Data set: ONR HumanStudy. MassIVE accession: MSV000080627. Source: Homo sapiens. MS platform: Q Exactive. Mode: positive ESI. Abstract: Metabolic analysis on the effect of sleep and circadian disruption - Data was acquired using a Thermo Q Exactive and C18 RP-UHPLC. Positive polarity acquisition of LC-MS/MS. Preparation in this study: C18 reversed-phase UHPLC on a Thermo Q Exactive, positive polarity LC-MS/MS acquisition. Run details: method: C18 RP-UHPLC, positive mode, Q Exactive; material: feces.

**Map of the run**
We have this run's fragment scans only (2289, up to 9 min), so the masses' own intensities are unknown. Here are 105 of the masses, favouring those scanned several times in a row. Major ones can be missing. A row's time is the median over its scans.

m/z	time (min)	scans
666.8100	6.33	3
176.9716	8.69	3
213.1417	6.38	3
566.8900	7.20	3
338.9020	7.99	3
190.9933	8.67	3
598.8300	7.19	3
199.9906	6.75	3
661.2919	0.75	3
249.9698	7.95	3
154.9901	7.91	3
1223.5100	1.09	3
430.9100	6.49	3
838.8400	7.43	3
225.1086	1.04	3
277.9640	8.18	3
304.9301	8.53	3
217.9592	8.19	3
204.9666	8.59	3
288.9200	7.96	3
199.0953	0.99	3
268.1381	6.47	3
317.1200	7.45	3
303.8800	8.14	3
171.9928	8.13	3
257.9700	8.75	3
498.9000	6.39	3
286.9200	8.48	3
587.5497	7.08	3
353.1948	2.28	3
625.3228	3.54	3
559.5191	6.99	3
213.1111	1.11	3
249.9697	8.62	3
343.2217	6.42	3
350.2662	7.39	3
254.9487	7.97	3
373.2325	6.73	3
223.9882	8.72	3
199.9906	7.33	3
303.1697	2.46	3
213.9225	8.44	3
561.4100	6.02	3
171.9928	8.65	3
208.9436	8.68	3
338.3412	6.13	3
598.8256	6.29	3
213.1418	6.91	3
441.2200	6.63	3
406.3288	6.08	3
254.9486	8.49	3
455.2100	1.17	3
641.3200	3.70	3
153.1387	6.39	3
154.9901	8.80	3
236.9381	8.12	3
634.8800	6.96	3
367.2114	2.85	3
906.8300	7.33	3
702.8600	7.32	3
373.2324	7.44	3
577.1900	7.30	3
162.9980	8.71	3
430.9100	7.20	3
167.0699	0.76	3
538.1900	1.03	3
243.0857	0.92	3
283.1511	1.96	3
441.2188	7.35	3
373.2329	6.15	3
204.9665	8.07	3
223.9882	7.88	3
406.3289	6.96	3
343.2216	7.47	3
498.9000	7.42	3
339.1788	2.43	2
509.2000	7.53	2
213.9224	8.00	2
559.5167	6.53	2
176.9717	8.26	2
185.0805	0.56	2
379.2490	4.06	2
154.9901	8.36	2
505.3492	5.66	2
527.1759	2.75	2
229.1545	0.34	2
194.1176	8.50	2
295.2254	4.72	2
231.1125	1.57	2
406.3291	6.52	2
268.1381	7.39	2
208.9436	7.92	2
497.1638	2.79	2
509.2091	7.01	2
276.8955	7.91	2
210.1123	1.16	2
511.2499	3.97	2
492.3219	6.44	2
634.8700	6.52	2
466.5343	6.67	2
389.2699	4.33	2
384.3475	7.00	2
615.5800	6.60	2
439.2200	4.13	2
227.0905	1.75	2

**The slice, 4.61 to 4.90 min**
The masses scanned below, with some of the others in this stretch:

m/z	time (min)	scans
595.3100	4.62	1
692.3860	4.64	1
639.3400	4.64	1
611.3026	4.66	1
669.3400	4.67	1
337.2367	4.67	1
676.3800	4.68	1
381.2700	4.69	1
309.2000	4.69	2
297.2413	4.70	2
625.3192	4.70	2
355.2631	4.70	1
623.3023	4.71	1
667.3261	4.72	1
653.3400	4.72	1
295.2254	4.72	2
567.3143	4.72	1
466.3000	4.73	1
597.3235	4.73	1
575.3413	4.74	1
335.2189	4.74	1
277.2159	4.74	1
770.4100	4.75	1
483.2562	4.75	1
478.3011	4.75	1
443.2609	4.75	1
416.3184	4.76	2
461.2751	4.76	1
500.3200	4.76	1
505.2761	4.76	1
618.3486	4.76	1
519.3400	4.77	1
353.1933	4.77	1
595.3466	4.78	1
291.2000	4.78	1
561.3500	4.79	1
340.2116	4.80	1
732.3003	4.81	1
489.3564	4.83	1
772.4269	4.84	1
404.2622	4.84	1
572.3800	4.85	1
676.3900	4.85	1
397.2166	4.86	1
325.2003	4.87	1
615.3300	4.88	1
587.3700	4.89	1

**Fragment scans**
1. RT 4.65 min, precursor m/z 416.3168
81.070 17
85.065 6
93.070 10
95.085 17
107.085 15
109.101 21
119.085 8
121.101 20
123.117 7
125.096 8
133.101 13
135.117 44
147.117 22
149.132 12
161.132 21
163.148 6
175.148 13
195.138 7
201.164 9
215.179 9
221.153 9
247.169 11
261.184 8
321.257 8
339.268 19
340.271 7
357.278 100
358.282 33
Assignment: The ion is C26H42NO3+. Class: Steroids and steroid derivatives.
Peak formulas, by exact mass: 81.070 = C6H9+; 85.065 = C5H9O+; 93.070 = C7H9+; 95.085 = C7H11+; 107.085 = C8H11+; 109.101 = C8H13+; 119.085 = C9H11+; 121.101 = C9H13+; 123.117 = C9H15+; 133.101 = C10H13+; 135.117 = C10H15+; 147.117 = C11H15+; 149.132 = C11H17+; 161.132 = C12H17+; 163.148 = C12H19+; 175.148 = C13H19+; 195.138 = C12H19O2+; 201.164 = C15H21+; 215.179 = C16H23+; 221.153 = C14H21O2+; 247.169 = C16H23O2+; 261.184 = C17H25O2+; 321.257 = C24H33+; 339.268 = C24H35O+ loss of C2H7NO2; 357.278 = C24H37O2+ loss of C2H5NO

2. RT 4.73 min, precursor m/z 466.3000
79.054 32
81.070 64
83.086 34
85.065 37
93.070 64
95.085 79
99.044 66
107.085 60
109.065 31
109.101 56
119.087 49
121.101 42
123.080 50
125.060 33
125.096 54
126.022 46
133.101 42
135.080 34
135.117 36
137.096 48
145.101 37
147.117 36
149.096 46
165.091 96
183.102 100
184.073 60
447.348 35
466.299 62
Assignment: Low-mass fragments fit 147.117 C11H15+, 145.101 C11H13+, 135.117 C10H15+, 133.101 C10H13+, 121.101 C9H13+, 109.101 C8H13+, 107.085 C8H11+, 95.085 C7H11+, 93.070 C7H9+, 83.086 C6H11+, 81.070 C6H9+, 79.054 C6H7+. Candidate ion formulas, none certain: C22H44NO9+, score 0.35. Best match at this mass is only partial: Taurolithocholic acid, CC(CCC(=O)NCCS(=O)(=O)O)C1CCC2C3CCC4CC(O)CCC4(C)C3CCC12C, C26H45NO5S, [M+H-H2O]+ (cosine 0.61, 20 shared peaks). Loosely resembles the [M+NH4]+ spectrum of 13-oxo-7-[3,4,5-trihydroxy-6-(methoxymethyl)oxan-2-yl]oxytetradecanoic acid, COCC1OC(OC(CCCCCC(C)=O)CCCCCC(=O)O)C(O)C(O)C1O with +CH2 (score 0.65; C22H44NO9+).

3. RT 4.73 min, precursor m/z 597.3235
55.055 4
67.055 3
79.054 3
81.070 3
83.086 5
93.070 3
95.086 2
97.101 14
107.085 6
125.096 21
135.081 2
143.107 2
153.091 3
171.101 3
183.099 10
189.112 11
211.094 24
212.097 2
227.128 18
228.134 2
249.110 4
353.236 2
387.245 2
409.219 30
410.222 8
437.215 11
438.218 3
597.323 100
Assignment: Tentative composition C29H50NaO11+.
Peak formulas, by exact mass: 55.055 = C4H7+; 67.055 = C5H7+; 79.054 = C6H7+; 81.070 = C6H9+; 83.086 = C6H11+; 93.070 = C7H9+; 95.086 = C7H11+; 97.101 = C7H13+; 107.085 = C8H11+; 135.081 = C9H11O+; 143.107 = C8H15O2+; 153.091 = C9H13O2+; 171.101 = C9H15O3+; 183.099 = C8H16NaO3+; 189.112 = C9H17O4+; 211.094 = C9H16NaO4+; 227.128 = C12H19O4+; 249.110 = C12H18NaO4+; 409.219 = C20H34NaO7+; 437.215 = C21H34NaO8+; 597.323 = C29H50NaO11+ precursor

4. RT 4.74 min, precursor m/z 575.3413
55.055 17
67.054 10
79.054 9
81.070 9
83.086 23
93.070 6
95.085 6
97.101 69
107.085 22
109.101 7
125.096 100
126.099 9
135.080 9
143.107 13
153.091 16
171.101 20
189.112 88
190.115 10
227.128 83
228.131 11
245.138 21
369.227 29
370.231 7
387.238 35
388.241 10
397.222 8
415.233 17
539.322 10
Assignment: Tentative composition C29H51O11+.
Peak formulas, by exact mass: 55.055 = C4H7+; 67.054 = C5H7+; 79.054 = C6H7+; 81.070 = C6H9+; 83.086 = C6H11+; 93.070 = C7H9+; 95.085 = C7H11+; 97.101 = C7H13+; 107.085 = C8H11+; 109.101 = C8H13+; 135.080 = C9H11O+; 143.107 = C8H15O2+; 153.091 = C9H13O2+; 171.101 = C9H15O3+; 189.112 = C9H17O4+; 227.128 = C12H19O4+; 245.138 = C12H21O5+; 369.227 = C20H33O6+; 387.238 = C20H35O7+; 397.222 = C21H33O7+; 415.233 = C21H35O8+; 539.322 = C29H47O9+ loss of 2 H2O

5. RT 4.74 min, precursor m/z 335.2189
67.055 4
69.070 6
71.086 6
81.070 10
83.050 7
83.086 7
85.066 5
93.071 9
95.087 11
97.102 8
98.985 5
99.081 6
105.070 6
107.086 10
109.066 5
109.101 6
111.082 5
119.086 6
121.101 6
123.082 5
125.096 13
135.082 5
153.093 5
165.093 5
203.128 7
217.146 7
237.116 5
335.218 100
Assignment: Low-mass fragments fit 121.101 C9H13+, 119.086 C9H11+, 109.101 C8H13+, 107.086 C8H11+, 105.070 C8H9+, 95.087 C7H11+, 93.071 C7H9+, 85.066 C5H9O+, 83.086 C6H11+, 83.050 C5H7O+, 81.070 C6H9+, 71.086 C5H11+, 69.070 C5H9+, 67.055 C5H7+. Formula: undetermined. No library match.

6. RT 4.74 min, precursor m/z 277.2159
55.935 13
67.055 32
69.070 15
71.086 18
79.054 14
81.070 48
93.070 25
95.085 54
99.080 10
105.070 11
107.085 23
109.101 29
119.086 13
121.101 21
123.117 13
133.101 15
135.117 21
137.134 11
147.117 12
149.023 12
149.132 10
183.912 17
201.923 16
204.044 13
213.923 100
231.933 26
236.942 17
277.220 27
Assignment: The ion is C18H29O2+.
Peak formulas, by exact mass: 67.055 = C5H7+; 69.070 = C5H9+; 71.086 = C5H11+; 79.054 = C6H7+; 81.070 = C6H9+; 93.070 = C7H9+; 95.085 = C7H11+; 99.080 = C6H11O+; 105.070 = C8H9+; 107.085 = C8H11+; 109.101 = C8H13+; 119.086 = C9H11+; 121.101 = C9H13+; 123.117 = C9H15+; 133.101 = C10H13+; 135.117 = C10H15+; 147.117 = C11H15+; 149.132 = C11H17+

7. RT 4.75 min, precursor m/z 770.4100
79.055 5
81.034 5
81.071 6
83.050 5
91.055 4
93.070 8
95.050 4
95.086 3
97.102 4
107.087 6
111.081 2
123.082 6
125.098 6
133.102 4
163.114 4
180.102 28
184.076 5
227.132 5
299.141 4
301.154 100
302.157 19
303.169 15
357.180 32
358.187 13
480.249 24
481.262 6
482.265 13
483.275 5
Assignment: Low-mass fragments fit 93.070 C7H9+, 83.050 C5H7O+, 81.071 C6H9+. Formula: undetermined. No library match.

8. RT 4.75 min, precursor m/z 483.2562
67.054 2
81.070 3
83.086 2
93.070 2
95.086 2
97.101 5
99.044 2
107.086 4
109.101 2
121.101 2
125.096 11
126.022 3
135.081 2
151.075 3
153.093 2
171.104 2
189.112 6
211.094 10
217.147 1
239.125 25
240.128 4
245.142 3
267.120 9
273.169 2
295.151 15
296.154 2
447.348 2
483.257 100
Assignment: Tentative composition C23H40NaO9+.
Peak formulas, by exact mass: 67.054 = C5H7+; 81.070 = C6H9+; 83.086 = C6H11+; 93.070 = C7H9+; 95.086 = C7H11+; 97.101 = C7H13+; 99.044 = C5H7O2+; 107.086 = C8H11+; 109.101 = C8H13+; 121.101 = C9H13+; 135.081 = C9H11O+; 151.075 = C9H11O2+; 189.112 = C9H17O4+; 211.094 = C9H16NaO4+; 239.125 = C11H20NaO4+; 267.120 = C12H20NaO5+; 273.169 = C14H25O5+; 295.151 = C14H24NaO5+; 483.257 = C23H40NaO9+ precursor

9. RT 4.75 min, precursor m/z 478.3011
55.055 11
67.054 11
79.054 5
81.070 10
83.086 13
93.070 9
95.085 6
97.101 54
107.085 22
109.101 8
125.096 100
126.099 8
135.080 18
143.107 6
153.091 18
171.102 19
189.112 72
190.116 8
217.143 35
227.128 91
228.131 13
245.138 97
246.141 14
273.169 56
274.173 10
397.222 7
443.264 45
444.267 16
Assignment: Likely formula C23H40O9 ([M+NH4]+, ion C23H44NO9+). Class: Glycerolipids.
Peak formulas, by exact mass: 55.055 = C4H7+; 67.054 = C5H7+; 79.054 = C6H7+; 81.070 = C6H9+; 83.086 = C6H11+; 93.070 = C7H9+; 95.085 = C7H11+; 97.101 = C7H13+; 107.085 = C8H11+; 109.101 = C8H13+; 135.080 = C9H11O+; 143.107 = C8H15O2+; 153.091 = C9H13O2+; 171.102 = C9H15O3+; 189.112 = C9H17O4+; 217.143 = C11H21O4+; 227.128 = C12H19O4+; 245.138 = C12H21O5+; 273.169 = C14H25O5+; 397.222 = C21H33O7+; 443.264 = C23H39O8+ loss of H2O + NH3
Candidates for C23H40O9 [M+NH4]+, with the chance of each: CCOC(=O)CCCCCCCC(=O)OCC(O)COC(=O)CCCCCCCC(=O)O (in silico), p=0.08; CCOC(=O)CCCCCCCC(=O)OCC(CO)OC(=O)CCCCCCCC(=O)O (in silico), p=0.06; CCOC(=O)CCCCCCCC(=O)OC(CO)COC(=O)CCCCCCCC(=O)O (in silico), p=0.03; other, p=0.83

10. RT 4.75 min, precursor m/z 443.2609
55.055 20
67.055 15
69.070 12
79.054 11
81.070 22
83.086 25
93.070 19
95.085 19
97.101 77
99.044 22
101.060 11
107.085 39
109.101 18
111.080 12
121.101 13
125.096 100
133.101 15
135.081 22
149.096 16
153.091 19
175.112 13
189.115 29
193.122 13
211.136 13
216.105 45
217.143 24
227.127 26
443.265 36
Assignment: Appears at about the same time as scan 9, and the two masses fit one molecule, C23H40O9, as [M+NH4]+ there and [M+H-H2O]+ here. So this ion is probably C23H39O8+.
Peak formulas, by exact mass: 55.055 = C4H7+; 67.055 = C5H7+; 69.070 = C5H9+; 79.054 = C6H7+; 81.070 = C6H9+; 83.086 = C6H11+; 93.070 = C7H9+; 95.085 = C7H11+; 97.101 = C7H13+; 99.044 = C5H7O2+; 101.060 = C5H9O2+; 107.085 = C8H11+; 109.101 = C8H13+; 111.080 = C7H11O+; 121.101 = C9H13+; 133.101 = C10H13+; 135.081 = C9H11O+; 149.096 = C10H13O+; 153.091 = C9H13O2+; 175.112 = C12H15O+; 193.122 = C12H17O2+; 217.143 = C11H21O4+; 227.127 = C12H19O4+; 443.265 = C23H39O8+ precursor

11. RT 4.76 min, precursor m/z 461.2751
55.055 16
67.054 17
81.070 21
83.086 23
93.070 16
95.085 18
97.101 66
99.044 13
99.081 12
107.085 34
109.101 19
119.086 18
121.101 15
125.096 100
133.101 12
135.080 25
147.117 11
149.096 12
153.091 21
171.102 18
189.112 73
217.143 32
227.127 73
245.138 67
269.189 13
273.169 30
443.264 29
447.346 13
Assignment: Elutes with scan 9, and the two masses fit one molecule, C23H40O9, as [M+NH4]+ there and [M+H]+ here. So this ion is probably C23H41O9+.
Peak formulas, by exact mass: 55.055 = C4H7+; 67.054 = C5H7+; 81.070 = C6H9+; 83.086 = C6H11+; 93.070 = C7H9+; 95.085 = C7H11+; 97.101 = C7H13+; 99.044 = C5H7O2+; 99.081 = C6H11O+; 107.085 = C8H11+; 109.101 = C8H13+; 119.086 = C9H11+; 121.101 = C9H13+; 133.101 = C10H13+; 135.080 = C9H11O+; 147.117 = C11H15+; 149.096 = C10H13O+; 153.091 = C9H13O2+; 171.102 = C9H15O3+; 189.112 = C9H17O4+; 217.143 = C11H21O4+; 227.127 = C12H19O4+; 245.138 = C12H21O5+; 273.169 = C14H25O5+; 443.264 = C23H39O8+ loss of H2O

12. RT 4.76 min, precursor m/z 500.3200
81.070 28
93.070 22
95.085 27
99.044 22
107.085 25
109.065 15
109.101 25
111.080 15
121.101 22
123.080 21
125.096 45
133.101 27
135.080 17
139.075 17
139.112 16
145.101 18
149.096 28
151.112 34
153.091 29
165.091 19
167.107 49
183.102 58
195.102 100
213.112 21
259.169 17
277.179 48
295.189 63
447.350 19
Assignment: Likely formula C26H42O8 ([M+NH4]+, ion C26H46NO8+).
Peak formulas, by exact mass: 81.070 = C6H9+; 93.070 = C7H9+; 95.085 = C7H11+; 99.044 = C5H7O2+; 107.085 = C8H11+; 109.065 = C7H9O+; 109.101 = C8H13+; 111.080 = C7H11O+; 121.101 = C9H13+; 133.101 = C10H13+; 135.080 = C9H11O+; 139.075 = C8H11O2+; 139.112 = C9H15O+; 145.101 = C11H13+; 149.096 = C10H13O+; 151.112 = C10H15O+; 153.091 = C9H13O2+; 165.091 = C10H13O2+; 167.107 = C10H15O2+; 183.102 = C10H15O3+; 195.102 = C11H15O3+; 213.112 = C11H17O4+; 259.169 = C17H23O2+; 277.179 = C17H25O3+; 295.189 = C17H27O4+

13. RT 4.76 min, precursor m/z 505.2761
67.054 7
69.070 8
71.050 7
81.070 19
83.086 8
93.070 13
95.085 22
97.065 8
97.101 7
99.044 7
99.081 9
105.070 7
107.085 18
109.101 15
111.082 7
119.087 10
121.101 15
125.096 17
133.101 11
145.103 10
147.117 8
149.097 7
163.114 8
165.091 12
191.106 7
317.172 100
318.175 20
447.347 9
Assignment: Comes out with scan 12, and the two masses fit one molecule, C26H42O8, as [M+NH4]+ there and [M+Na]+ here. So this ion is probably C26H42NaO8+.
Peak formulas, by exact mass: 67.054 = C5H7+; 69.070 = C5H9+; 71.050 = C4H7O+; 81.070 = C6H9+; 83.086 = C6H11+; 93.070 = C7H9+; 95.085 = C7H11+; 97.065 = C6H9O+; 97.101 = C7H13+; 99.044 = C5H7O2+; 99.081 = C6H11O+; 105.070 = C8H9+; 107.085 = C8H11+; 109.101 = C8H13+; 121.101 = C9H13+; 133.101 = C10H13+; 147.117 = C11H15+; 149.097 = C10H13O+; 165.091 = C10H13O2+; 191.106 = C12H15O2+; 317.172 = C17H26NaO4+

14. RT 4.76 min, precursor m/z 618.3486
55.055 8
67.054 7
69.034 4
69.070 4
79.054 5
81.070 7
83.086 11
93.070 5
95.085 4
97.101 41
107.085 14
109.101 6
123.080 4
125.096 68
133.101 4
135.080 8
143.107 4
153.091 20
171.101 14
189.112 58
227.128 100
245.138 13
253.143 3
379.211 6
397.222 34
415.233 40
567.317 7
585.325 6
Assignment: Low-mass fragments fit 109.101 C8H13+, 107.085 C8H11+, 97.101 C7H13+, 93.070 C7H9+, 83.086 C6H11+, 81.070 C6H9+, 67.054 C5H7+, 55.055 C4H7+. Candidate ion formulas, none certain: C30H52NO12+, score 0.19. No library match.

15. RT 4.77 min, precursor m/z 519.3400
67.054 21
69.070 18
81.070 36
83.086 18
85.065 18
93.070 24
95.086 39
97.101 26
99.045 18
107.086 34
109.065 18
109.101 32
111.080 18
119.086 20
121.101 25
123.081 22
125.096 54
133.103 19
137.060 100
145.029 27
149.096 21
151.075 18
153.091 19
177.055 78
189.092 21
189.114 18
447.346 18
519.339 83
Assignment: Low-mass fragments fit 121.101 C9H13+, 119.086 C9H11+, 109.101 C8H13+, 107.086 C8H11+, 99.045 C5H7O2+, 97.101 C7H13+, 95.086 C7H11+, 93.070 C7H9+, 83.086 C6H11+, 81.070 C6H9+, 69.070 C5H9+, 67.054 C5H7+. Formula: undetermined. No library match.

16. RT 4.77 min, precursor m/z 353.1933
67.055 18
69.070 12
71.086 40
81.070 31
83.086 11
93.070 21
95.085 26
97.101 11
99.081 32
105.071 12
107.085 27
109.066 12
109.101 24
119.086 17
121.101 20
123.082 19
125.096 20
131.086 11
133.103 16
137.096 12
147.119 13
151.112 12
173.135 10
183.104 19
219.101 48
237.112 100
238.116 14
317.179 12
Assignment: Low-mass fragments fit 137.096 C9H13O+, 131.086 C10H11+, 121.101 C9H13+, 119.086 C9H11+, 109.101 C8H13+, 107.085 C8H11+, 97.101 C7H13+, 95.085 C7H11+, 93.070 C7H9+, 83.086 C6H11+, 81.070 C6H9+, 71.086 C5H11+, 69.070 C5H9+, 67.055 C5H7+. Formula: undetermined. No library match.

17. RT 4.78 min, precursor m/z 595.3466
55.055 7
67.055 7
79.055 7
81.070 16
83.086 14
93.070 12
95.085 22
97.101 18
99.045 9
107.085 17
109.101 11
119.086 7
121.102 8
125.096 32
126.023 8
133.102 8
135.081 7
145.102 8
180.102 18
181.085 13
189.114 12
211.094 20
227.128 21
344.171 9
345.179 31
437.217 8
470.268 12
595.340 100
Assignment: Low-mass fragments fit 135.081 C9H11O+, 121.102 C9H13+, 119.086 C9H11+, 109.101 C8H13+, 107.085 C8H11+, 99.045 C5H7O2+, 97.101 C7H13+, 95.085 C7H11+, 93.070 C7H9+, 83.086 C6H11+, 81.070 C6H9+, 79.055 C6H7+, 67.055 C5H7+, 55.055 C4H7+. Formula: undetermined. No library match.

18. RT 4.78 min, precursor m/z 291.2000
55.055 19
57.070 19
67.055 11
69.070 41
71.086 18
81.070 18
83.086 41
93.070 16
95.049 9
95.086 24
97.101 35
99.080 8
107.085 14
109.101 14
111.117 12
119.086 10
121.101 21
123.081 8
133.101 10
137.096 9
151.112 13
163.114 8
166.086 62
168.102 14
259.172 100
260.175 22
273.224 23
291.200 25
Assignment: Low-mass fragments fit 111.117 C8H15+, 97.101 C7H13+, 83.086 C6H11+, 81.070 C6H9+, 71.086 C5H11+, 69.070 C5H9+, 67.055 C5H7+, 57.070 C4H9+, 55.055 C4H7+. Formula: undetermined. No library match.

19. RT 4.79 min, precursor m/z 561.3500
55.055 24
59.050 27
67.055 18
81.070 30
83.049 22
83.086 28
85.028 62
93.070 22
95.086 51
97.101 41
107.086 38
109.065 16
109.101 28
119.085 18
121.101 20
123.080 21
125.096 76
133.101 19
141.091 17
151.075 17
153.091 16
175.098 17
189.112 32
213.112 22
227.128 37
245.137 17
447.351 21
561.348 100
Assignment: Low-mass fragments fit 141.091 C8H13O2+, 133.101 C10H13+, 121.101 C9H13+, 119.085 C9H11+, 109.101 C8H13+, 107.086 C8H11+, 97.101 C7H13+, 95.086 C7H11+, 93.070 C7H9+, 85.028 C4H5O2+, 83.086 C6H11+, 81.070 C6H9+, 67.055 C5H7+, 59.050 C3H7O+, 55.055 C4H7+. Candidate ion formulas, none certain: C26H49N4O9+, score 0.10. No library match.

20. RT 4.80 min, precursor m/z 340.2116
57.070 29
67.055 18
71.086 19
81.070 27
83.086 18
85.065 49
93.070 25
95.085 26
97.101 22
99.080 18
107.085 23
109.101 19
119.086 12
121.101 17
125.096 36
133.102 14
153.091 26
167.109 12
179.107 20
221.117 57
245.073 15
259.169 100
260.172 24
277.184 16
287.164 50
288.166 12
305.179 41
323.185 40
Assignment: Likely formula C18H26O5 ([M+NH4]+, ion C18H30NO5+).
Peak formulas, by exact mass: 57.070 = C4H9+; 67.055 = C5H7+; 71.086 = C5H11+; 81.070 = C6H9+; 83.086 = C6H11+; 85.065 = C5H9O+; 93.070 = C7H9+; 95.085 = C7H11+; 97.101 = C7H13+; 99.080 = C6H11O+; 107.085 = C8H11+; 109.101 = C8H13+; 119.086 = C9H11+; 121.101 = C9H13+; 133.102 = C10H13+; 153.091 = C9H13O2+; 179.107 = C11H15O2+; 221.117 = C13H17O3+; 259.169 = C17H23O2+; 287.164 = C18H23O3+ loss of 2 H2O + NH3; 323.185 = C18H27O5+ loss of NH3

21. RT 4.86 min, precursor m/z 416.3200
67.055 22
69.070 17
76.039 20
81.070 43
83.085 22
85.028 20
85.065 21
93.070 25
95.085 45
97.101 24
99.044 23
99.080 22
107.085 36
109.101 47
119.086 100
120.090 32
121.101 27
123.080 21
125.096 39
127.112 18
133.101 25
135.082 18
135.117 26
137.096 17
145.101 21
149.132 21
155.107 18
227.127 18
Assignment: Low-mass fragments fit 149.132 C11H17+, 145.101 C11H13+, 137.096 C9H13O+, 135.117 C10H15+, 133.101 C10H13+, 127.112 C8H15O+, 121.101 C9H13+, 119.086 C9H11+, 109.101 C8H13+, 107.085 C8H11+, 97.101 C7H13+, 95.085 C7H11+, 93.070 C7H9+, 85.028 C4H5O2+, 83.085 C6H11+, 81.070 C6H9+, 76.039 C2H6NO2+, 69.070 C5H9+, 67.055 C5H7+. Candidate ion formulas, none certain: C23H46NO3S+, score 0.25. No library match.

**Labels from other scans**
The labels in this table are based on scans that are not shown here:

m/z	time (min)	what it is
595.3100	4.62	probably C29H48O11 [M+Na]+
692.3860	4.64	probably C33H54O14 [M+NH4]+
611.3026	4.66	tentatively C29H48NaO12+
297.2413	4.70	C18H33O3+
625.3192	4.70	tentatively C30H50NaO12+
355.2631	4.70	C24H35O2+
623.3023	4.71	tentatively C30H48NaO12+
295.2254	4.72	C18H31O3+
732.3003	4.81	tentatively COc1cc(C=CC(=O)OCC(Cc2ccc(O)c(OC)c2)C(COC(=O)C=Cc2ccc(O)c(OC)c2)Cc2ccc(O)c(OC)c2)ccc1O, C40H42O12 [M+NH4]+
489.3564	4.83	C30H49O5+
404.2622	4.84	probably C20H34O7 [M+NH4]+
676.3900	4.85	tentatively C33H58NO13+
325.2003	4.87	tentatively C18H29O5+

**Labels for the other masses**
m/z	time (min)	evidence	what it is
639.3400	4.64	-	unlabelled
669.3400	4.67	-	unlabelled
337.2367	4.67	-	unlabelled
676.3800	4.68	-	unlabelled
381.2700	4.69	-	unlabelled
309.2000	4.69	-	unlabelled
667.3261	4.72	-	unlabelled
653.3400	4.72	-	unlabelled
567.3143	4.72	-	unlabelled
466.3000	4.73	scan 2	unlabelled
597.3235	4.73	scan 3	tentatively C29H50NaO11+
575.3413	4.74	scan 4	tentatively C29H51O11+
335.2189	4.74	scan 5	unlabelled
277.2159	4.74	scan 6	C18H29O2+
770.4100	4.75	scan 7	unlabelled
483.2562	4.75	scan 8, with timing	probably [M+Na]+ of the molecule that gives 461.2751 (C23H40O9)
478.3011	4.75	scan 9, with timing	probably [M+NH4]+ of the molecule that gives 461.2751 (C23H40O9)
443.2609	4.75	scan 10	C23H39O8+
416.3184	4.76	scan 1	C26H42NO3+
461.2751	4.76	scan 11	probably C23H40O9 [M+H]+
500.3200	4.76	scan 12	probably C26H42O8 [M+NH4]+
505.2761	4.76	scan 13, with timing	probably [M+Na]+ of the molecule that gives 500.3200 (C26H42O8)
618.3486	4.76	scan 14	unlabelled
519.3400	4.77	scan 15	unlabelled
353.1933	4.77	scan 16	unlabelled
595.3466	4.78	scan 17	unlabelled
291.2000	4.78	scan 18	unlabelled
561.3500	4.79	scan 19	unlabelled
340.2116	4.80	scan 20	probably C18H26O5 [M+NH4]+
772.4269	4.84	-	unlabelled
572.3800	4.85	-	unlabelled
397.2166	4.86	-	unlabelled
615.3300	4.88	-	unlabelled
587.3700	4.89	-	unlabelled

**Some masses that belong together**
- At 4.76 min, 3 masses probably come from one molecule, C23H40O9: 461.2751 [M+H]+, 483.2562 [M+Na]+ and 478.3011 [M+NH4]+.
- At 4.76 min, 2 masses probably come from one molecule, C26H42O8: 500.3200 [M+NH4]+ and 505.2761 [M+Na]+.